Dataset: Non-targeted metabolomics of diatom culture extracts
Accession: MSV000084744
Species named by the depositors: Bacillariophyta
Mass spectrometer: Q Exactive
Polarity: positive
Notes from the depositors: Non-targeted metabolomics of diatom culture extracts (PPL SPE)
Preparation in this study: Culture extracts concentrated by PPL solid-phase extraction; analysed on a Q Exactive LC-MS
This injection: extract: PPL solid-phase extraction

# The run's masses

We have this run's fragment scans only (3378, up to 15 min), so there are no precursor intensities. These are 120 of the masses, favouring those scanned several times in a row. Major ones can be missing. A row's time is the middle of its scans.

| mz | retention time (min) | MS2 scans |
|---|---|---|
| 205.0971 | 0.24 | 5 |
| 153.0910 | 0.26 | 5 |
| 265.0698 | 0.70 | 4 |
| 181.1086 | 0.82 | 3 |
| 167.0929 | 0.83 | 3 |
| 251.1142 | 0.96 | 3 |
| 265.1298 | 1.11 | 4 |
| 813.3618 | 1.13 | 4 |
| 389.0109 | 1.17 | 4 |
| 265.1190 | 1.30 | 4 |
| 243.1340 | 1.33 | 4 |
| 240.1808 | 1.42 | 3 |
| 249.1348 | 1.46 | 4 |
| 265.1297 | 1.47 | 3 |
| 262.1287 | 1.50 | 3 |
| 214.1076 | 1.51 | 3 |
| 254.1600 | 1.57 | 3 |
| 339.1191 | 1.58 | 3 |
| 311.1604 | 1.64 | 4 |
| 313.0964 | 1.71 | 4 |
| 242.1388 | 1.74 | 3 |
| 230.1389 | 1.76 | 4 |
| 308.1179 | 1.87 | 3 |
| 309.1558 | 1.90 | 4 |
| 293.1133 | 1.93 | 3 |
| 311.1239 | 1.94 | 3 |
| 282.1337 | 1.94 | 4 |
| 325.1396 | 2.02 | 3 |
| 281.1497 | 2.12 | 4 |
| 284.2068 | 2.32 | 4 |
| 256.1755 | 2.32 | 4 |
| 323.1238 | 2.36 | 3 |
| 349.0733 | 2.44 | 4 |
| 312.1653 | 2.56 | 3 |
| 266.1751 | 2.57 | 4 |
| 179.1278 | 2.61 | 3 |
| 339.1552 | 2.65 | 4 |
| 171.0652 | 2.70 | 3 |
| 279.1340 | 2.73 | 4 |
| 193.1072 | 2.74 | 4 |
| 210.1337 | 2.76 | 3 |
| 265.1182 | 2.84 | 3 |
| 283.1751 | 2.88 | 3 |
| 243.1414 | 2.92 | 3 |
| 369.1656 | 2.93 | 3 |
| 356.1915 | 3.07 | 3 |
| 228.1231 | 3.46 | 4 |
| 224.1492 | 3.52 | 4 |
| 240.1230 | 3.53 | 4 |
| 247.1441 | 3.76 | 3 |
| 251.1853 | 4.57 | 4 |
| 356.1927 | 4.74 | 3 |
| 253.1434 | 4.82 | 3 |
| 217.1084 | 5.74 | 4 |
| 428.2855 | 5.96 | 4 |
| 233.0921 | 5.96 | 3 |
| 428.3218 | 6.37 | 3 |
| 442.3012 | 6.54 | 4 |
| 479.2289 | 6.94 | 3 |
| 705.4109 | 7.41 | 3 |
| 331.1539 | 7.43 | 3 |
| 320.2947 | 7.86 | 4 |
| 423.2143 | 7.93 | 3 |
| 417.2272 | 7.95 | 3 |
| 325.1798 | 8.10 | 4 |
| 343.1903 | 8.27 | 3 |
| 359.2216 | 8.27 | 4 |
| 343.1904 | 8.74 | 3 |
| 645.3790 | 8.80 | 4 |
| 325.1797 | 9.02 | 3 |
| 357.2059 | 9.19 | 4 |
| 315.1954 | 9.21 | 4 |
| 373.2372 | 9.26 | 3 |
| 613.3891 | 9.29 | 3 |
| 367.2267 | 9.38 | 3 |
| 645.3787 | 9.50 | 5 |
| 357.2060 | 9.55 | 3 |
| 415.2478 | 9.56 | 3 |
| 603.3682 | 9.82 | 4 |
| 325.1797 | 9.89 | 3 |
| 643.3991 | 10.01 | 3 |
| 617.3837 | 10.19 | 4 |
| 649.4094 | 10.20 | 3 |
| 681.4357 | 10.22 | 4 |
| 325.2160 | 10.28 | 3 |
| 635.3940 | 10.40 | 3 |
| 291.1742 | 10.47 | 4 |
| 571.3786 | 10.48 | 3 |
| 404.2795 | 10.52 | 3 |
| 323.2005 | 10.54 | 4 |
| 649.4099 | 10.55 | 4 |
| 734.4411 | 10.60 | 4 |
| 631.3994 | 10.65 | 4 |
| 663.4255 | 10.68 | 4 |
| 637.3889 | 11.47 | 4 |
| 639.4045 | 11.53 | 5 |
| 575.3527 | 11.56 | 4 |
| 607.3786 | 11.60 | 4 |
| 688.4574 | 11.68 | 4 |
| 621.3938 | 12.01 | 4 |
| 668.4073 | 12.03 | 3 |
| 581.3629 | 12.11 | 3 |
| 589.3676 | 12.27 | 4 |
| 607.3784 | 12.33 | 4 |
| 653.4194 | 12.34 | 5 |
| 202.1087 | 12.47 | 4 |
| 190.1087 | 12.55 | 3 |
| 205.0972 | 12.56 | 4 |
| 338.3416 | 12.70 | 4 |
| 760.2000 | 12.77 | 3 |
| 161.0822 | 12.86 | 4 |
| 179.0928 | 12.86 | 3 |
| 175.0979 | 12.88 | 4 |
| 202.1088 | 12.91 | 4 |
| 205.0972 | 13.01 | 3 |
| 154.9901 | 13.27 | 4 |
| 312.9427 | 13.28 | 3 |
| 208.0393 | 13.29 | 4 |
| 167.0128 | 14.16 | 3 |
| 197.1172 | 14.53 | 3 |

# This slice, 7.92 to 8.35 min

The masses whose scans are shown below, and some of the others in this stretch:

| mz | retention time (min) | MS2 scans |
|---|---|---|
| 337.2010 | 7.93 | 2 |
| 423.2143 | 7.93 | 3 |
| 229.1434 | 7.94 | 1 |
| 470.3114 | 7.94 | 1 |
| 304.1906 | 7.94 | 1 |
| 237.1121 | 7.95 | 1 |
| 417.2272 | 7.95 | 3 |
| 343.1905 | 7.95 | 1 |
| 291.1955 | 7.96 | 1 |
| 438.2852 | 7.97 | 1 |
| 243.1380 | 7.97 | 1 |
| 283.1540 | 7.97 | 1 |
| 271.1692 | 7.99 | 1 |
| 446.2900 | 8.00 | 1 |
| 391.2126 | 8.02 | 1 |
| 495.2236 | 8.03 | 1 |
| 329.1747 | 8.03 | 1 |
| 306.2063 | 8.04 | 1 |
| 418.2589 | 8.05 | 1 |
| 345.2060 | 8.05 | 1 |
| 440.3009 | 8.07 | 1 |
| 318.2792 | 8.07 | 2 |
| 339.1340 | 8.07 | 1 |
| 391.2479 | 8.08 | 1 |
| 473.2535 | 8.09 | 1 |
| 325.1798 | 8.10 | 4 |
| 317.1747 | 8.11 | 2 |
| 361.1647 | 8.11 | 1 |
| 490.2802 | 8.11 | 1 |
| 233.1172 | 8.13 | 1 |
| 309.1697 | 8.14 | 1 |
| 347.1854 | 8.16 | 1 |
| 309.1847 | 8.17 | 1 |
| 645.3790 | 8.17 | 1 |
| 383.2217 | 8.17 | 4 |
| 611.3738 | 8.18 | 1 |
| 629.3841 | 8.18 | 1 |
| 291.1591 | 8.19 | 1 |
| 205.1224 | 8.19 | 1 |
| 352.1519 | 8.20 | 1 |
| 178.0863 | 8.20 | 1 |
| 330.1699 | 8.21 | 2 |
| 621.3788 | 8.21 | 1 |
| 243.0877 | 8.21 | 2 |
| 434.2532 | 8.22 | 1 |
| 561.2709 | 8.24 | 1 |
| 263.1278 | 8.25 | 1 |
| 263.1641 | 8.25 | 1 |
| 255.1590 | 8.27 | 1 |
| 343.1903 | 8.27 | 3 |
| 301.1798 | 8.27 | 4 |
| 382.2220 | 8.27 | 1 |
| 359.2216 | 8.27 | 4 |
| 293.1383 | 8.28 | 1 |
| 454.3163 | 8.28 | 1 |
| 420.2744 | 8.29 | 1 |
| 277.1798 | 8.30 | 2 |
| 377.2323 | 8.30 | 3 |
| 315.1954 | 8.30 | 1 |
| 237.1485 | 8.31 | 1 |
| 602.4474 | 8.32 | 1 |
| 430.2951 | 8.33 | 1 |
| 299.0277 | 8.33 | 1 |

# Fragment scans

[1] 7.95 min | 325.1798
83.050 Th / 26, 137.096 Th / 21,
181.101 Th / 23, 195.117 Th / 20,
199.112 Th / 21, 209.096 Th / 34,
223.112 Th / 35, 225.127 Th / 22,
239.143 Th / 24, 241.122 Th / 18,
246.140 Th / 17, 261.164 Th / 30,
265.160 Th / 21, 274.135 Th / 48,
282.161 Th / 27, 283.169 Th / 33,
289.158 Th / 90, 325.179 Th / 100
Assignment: The ion is C21H25O3+.

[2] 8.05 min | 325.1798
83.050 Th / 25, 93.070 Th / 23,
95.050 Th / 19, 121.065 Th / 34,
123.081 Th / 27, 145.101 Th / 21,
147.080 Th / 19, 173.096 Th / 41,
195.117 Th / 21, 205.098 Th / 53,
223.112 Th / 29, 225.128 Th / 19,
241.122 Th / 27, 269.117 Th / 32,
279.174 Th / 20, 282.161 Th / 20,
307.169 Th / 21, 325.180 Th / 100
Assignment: Fragment formulas: 269.117 C17H17O3+, 241.122 C16H17O2+, 223.112 C16H15O+, 173.096 C12H13O+, 121.065 C8H9O+, 83.050 C5H7O+. The ion is C21H25O3+.

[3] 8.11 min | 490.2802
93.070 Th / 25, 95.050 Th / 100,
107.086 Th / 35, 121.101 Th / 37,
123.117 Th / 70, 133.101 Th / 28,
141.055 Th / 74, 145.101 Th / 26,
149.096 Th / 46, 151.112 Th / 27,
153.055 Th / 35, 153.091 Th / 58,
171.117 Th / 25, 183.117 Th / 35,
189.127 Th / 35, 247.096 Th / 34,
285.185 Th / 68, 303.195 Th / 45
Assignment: Likely formula C27H36O7 ([M+NH4]+, ion C27H40NO7+).

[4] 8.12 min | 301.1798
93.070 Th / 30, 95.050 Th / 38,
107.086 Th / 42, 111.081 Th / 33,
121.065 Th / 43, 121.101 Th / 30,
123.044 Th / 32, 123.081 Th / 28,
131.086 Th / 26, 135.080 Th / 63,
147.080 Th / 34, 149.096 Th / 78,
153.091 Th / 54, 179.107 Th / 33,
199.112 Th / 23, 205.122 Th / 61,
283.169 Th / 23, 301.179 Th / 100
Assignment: The ion is C19H25O3+.

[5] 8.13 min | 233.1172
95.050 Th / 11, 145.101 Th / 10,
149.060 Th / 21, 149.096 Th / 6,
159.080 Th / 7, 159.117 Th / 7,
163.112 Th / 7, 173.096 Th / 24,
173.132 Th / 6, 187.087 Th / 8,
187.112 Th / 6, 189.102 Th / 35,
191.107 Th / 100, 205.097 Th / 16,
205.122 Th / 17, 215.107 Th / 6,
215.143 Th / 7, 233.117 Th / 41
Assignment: The ion is C14H17O3+.

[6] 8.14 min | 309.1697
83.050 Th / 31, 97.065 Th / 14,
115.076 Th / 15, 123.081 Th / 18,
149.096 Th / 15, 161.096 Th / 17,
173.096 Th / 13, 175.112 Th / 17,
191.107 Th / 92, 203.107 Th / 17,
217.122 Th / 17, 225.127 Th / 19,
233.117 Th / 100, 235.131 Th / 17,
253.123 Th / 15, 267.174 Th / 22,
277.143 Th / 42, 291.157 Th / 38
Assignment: The ion is C17H25O5+.

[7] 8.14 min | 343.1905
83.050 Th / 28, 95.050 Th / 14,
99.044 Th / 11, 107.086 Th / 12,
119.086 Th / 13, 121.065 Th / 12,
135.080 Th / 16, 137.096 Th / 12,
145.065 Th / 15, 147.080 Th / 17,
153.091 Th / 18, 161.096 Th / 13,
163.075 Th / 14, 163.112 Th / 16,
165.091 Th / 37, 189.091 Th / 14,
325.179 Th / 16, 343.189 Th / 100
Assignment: Fragment formulas: 165.091 C10H13O2+, 83.050 C5H7O+. The ion is C21H27O4+.

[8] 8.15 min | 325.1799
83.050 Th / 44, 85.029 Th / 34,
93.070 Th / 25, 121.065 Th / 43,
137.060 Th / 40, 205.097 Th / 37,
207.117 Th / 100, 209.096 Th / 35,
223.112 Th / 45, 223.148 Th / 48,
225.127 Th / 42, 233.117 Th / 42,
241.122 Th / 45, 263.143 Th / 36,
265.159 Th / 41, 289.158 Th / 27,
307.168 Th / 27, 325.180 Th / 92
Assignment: The ion is C21H25O3+.

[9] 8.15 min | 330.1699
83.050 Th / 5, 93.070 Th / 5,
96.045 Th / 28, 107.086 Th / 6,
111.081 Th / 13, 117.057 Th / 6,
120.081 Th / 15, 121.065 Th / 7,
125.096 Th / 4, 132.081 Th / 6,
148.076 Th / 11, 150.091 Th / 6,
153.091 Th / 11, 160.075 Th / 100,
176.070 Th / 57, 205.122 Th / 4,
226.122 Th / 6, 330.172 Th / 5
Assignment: Likely formula C19H23NO4 ([M+H]+, ion C19H24NO4+).

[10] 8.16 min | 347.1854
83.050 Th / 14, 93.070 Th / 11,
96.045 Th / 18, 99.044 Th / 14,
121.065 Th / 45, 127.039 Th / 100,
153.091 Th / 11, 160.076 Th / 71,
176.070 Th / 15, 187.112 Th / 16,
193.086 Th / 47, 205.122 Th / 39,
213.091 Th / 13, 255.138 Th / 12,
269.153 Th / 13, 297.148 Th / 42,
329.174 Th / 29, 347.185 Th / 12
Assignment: The ion is C20H27O5+.

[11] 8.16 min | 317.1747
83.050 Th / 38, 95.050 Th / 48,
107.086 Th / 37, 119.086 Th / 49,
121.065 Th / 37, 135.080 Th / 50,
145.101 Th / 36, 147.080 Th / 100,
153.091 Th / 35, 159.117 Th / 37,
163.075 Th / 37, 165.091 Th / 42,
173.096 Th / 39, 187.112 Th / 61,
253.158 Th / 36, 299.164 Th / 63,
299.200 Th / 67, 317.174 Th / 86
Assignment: Fragments: 299.164 C19H23O3+, 187.112 C13H15O+, 165.091 C10H13O2+, 147.080 C10H11O+, 119.086 C9H11+, 95.050 C6H7O+. The ion is C19H25O4+.

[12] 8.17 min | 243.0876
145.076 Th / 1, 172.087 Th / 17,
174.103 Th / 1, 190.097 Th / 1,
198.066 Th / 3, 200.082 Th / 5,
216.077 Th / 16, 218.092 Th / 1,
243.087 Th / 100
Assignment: The precursor loses CHN (hydrogen cyanide) to 216.077. Neutral formula C12H10N4O2 ([M+H]+); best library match lumichrome, SMILES Cc1cc2nc3nc(O)nc(O)c3nc2cc1C. Stereochemistry is not determined. Class: Pteridines and derivatives.

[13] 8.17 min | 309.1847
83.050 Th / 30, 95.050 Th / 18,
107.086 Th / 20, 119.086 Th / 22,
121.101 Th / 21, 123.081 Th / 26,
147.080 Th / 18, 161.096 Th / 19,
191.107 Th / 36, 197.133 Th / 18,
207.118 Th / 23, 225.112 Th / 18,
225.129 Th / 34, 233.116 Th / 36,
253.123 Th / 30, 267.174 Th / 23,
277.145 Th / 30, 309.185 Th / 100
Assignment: Tentative composition C21H25O2+.
Ranked candidates for C21H28O4 [M+H-2H2O]+: 0.23 21-hydroxypregn-4-ene-3,11,20-trione, CC12CCC(=O)C=C1CCC1C2C(=O)CC2(C)C(C(=O)CO)CCC12 | 0.77 something else

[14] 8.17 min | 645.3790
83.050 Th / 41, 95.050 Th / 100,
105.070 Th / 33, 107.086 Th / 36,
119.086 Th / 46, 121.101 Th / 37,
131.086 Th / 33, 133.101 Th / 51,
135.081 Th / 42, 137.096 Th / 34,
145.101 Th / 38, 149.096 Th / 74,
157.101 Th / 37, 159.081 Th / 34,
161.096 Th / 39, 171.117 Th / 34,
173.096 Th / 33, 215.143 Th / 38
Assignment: Fragment formulas: 161.096 C11H13O+, 119.086 C9H11+, 95.050 C6H7O+, 83.050 C5H7O+. Tentative composition C40H53O7+.

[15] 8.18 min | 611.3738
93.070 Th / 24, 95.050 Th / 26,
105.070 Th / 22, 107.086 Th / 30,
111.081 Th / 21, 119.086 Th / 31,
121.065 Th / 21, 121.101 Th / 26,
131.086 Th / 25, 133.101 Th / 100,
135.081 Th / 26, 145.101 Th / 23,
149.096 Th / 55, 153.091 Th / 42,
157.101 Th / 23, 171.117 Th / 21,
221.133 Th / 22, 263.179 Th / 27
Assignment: The ion is C40H51O5+. This ion alone may not settle the call.

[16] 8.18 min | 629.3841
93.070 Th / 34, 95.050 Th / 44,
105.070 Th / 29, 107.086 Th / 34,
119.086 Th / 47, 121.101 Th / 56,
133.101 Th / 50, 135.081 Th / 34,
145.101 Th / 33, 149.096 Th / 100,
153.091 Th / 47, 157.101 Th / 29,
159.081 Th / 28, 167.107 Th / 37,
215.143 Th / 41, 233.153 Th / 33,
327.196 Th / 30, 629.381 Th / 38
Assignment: Likely formula C40H52O6 ([M+H]+, ion C40H53O6+). Class: Prenol lipids.

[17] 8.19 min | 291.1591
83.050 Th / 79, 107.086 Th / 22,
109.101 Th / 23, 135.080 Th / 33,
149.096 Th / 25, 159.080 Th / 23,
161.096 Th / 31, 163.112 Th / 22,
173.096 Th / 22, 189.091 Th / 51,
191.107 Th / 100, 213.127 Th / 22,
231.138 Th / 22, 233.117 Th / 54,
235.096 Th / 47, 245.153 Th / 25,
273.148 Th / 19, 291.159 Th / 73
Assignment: The ion is C17H23O4+.

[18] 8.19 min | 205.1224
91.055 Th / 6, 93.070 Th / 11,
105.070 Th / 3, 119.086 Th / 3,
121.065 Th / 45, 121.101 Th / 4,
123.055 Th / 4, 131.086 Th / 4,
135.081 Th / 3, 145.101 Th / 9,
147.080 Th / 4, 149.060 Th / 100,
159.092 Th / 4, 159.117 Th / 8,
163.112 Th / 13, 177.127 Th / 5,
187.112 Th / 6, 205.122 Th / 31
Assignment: The ion is C13H17O2+.

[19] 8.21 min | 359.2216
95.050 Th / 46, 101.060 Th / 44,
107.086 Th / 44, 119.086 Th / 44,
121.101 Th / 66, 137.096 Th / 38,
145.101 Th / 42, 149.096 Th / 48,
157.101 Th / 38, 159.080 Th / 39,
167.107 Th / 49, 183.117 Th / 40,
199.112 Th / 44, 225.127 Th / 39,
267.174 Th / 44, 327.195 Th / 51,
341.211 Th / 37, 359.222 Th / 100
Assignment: Likely formula C22H30O4 ([M+H]+, ion C22H31O4+).

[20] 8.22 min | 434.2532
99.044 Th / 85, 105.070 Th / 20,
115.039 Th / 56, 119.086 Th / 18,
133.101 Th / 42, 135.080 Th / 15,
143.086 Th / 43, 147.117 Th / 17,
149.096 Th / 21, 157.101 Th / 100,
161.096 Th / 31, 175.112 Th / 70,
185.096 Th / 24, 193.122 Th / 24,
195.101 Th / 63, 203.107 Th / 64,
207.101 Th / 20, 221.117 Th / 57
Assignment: Ranked ion formulas (unconfirmed): C24H36NO6+, score 0.77. Fragments with one fitting formula: 157.101 C12H13+, 143.086 C11H11+, 115.039 C5H7O3+, 105.070 C8H9+, 99.044 C5H7O2+.

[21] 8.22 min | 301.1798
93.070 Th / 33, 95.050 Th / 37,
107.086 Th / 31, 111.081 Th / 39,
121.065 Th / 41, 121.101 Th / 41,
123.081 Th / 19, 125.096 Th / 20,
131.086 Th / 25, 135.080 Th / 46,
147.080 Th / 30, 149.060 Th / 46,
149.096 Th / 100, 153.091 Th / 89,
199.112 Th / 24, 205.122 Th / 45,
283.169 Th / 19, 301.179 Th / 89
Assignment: Assigned product ions: 205.122 C13H17O2+, 153.091 C9H13O2+, 149.060 C9H9O2+. The ion is C19H25O3+.

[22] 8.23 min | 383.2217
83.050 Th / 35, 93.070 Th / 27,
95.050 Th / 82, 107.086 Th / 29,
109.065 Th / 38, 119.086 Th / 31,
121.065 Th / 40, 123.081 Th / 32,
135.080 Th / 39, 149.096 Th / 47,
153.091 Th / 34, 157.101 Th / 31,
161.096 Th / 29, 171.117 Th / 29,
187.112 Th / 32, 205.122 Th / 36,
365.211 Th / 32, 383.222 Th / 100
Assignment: Peaks explained: 205.122 C13H17O2+, 153.091 C9H13O2+, 121.065 C8H9O+, 109.065 C7H9O+, 95.050 C6H7O+, 83.050 C5H7O+. The ion is C24H31O4+.

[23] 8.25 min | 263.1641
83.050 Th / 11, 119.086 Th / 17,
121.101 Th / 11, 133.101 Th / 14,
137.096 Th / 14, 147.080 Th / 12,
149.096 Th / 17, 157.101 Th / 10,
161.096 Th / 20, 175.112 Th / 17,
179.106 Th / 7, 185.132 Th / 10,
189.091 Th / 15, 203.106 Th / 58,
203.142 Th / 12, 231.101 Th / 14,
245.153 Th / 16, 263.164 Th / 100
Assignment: Peaks explained: 203.106 C13H15O2+, 175.112 C12H15O+, 161.096 C11H13O+, 119.086 C9H11+. The ion is C16H23O3+.

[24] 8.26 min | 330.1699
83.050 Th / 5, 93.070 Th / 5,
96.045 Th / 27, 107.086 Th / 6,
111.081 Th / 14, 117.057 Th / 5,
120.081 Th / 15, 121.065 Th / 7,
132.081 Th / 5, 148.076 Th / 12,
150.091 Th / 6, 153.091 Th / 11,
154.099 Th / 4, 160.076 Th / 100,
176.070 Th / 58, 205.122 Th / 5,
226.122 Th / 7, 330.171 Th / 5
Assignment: Assigned ions: 176.070 C10H10NO2+, 160.076 C10H10NO+. Likely formula C19H23NO4 ([M+H]+, ion C19H24NO4+).

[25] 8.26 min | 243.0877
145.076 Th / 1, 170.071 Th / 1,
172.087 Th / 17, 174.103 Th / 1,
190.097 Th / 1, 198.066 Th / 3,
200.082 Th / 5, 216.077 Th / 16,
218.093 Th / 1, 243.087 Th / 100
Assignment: Fragment formulas: 216.077 C11H10N3O2+, 200.082 C11H10N3O+, 172.087 C10H10N3+. [M+H]+ of lumichrome (C12H10N4O2); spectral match. Cc1cc2nc3nc(O)nc(O)c3nc2cc1C

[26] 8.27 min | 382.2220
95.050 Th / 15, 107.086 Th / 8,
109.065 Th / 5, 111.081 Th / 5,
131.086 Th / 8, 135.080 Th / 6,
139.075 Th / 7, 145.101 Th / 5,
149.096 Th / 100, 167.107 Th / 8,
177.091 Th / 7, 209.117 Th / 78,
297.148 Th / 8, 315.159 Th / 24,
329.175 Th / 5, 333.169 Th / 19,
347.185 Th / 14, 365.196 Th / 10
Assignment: Likely formula C20H28O6 ([M+NH4]+, ion C20H32NO6+).

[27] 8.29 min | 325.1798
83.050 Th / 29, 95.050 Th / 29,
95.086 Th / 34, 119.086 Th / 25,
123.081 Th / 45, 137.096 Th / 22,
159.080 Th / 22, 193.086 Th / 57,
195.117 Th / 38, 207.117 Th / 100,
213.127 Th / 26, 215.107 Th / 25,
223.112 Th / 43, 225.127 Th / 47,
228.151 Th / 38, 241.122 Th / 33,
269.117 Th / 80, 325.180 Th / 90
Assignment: The ion is C21H25O3+.

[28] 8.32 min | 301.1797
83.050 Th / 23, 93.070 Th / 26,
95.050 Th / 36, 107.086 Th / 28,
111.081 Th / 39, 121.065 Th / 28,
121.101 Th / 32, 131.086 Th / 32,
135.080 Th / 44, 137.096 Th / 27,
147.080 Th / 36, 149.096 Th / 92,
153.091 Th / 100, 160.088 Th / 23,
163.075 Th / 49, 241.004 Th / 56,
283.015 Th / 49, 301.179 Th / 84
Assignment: The ion is C19H25O3+.

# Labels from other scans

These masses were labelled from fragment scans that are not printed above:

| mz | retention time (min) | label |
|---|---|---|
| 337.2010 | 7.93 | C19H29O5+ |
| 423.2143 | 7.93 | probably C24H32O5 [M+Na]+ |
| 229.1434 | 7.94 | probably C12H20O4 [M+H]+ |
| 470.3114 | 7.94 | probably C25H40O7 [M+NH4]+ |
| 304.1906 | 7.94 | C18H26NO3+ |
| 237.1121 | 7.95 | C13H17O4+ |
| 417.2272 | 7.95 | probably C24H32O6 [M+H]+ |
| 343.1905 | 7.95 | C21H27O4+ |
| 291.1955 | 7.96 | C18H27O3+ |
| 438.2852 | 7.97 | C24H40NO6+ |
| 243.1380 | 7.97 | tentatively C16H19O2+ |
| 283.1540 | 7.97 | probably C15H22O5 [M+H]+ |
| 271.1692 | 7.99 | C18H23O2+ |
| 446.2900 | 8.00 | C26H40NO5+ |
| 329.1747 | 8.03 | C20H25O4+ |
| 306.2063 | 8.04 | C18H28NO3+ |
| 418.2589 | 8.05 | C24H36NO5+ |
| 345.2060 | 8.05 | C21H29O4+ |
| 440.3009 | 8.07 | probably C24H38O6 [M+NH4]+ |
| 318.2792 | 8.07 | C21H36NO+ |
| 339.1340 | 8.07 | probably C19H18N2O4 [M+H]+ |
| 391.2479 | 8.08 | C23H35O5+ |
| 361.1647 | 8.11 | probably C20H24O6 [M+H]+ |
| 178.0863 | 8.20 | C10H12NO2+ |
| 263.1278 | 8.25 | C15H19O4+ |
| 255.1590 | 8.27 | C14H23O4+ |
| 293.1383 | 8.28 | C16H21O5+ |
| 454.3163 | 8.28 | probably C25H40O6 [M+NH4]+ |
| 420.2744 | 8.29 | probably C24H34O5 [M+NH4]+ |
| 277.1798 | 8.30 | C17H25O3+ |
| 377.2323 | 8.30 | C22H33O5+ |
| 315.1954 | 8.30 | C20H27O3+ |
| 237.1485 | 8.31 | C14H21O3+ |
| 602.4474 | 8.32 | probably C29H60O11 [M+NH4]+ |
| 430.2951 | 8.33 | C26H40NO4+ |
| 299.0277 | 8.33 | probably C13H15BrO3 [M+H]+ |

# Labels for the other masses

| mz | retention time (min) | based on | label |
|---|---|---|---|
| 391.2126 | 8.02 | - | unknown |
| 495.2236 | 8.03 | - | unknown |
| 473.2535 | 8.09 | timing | probably [M+H]+ of the molecule that gives 490.2802 (C27H36O7) |
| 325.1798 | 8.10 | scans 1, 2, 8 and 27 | C21H25O3+ |
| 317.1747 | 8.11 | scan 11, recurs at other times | C19H25O4+ (perhaps background, or a peak's tail) |
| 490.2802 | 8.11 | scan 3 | probably C27H36O7 [M+NH4]+ |
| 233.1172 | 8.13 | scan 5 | C14H17O3+ |
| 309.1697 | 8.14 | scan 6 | C17H25O5+ |
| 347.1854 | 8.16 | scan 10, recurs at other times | C20H27O5+ (perhaps background, or a peak's tail) |
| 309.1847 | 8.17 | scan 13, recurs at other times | tentatively C21H25O2+ (perhaps background, or a peak's tail) |
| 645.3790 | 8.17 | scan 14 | tentatively C40H53O7+ |
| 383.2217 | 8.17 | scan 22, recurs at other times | C24H31O4+ (perhaps background, or a peak's tail) |
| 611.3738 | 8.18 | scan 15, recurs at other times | probably C40H51O5+ (perhaps background, or a peak's tail) |
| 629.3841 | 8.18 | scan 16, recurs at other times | probably C40H52O6 [M+H]+ (perhaps background, or a peak's tail) |
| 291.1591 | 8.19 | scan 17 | C17H23O4+ |
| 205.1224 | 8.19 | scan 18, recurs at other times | C13H17O2+ (perhaps background, or a peak's tail) |
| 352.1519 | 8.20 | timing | probably [M+Na]+ of the molecule that gives 330.1699 (C19H23NO4) |
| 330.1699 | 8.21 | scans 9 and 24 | probably C19H23NO4 [M+H]+ |
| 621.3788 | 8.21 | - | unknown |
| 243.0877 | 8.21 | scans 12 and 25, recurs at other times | putatively lumichrome, C12H10N4O2 [M+H]+ (perhaps background, or a peak's tail) |
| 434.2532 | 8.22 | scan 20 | unknown |
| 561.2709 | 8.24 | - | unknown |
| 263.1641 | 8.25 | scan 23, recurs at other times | C16H23O3+ (perhaps background, or a peak's tail) |
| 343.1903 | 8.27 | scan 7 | C21H27O4+ |
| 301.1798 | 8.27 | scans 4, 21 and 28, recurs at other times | C19H25O3+ (perhaps background, or a peak's tail) |
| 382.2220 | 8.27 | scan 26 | probably C20H28O6 [M+NH4]+ |
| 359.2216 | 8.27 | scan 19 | probably C22H30O4 [M+H]+ |

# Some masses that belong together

- At 8.11 min, 2 masses probably come from one molecule, C27H36O7: 490.2802 [M+NH4]+ and 473.2535 [M+H]+.
- At 8.21 min, 2 masses probably come from one molecule, C19H23NO4: 330.1699 [M+H]+ and 352.1519 [M+Na]+.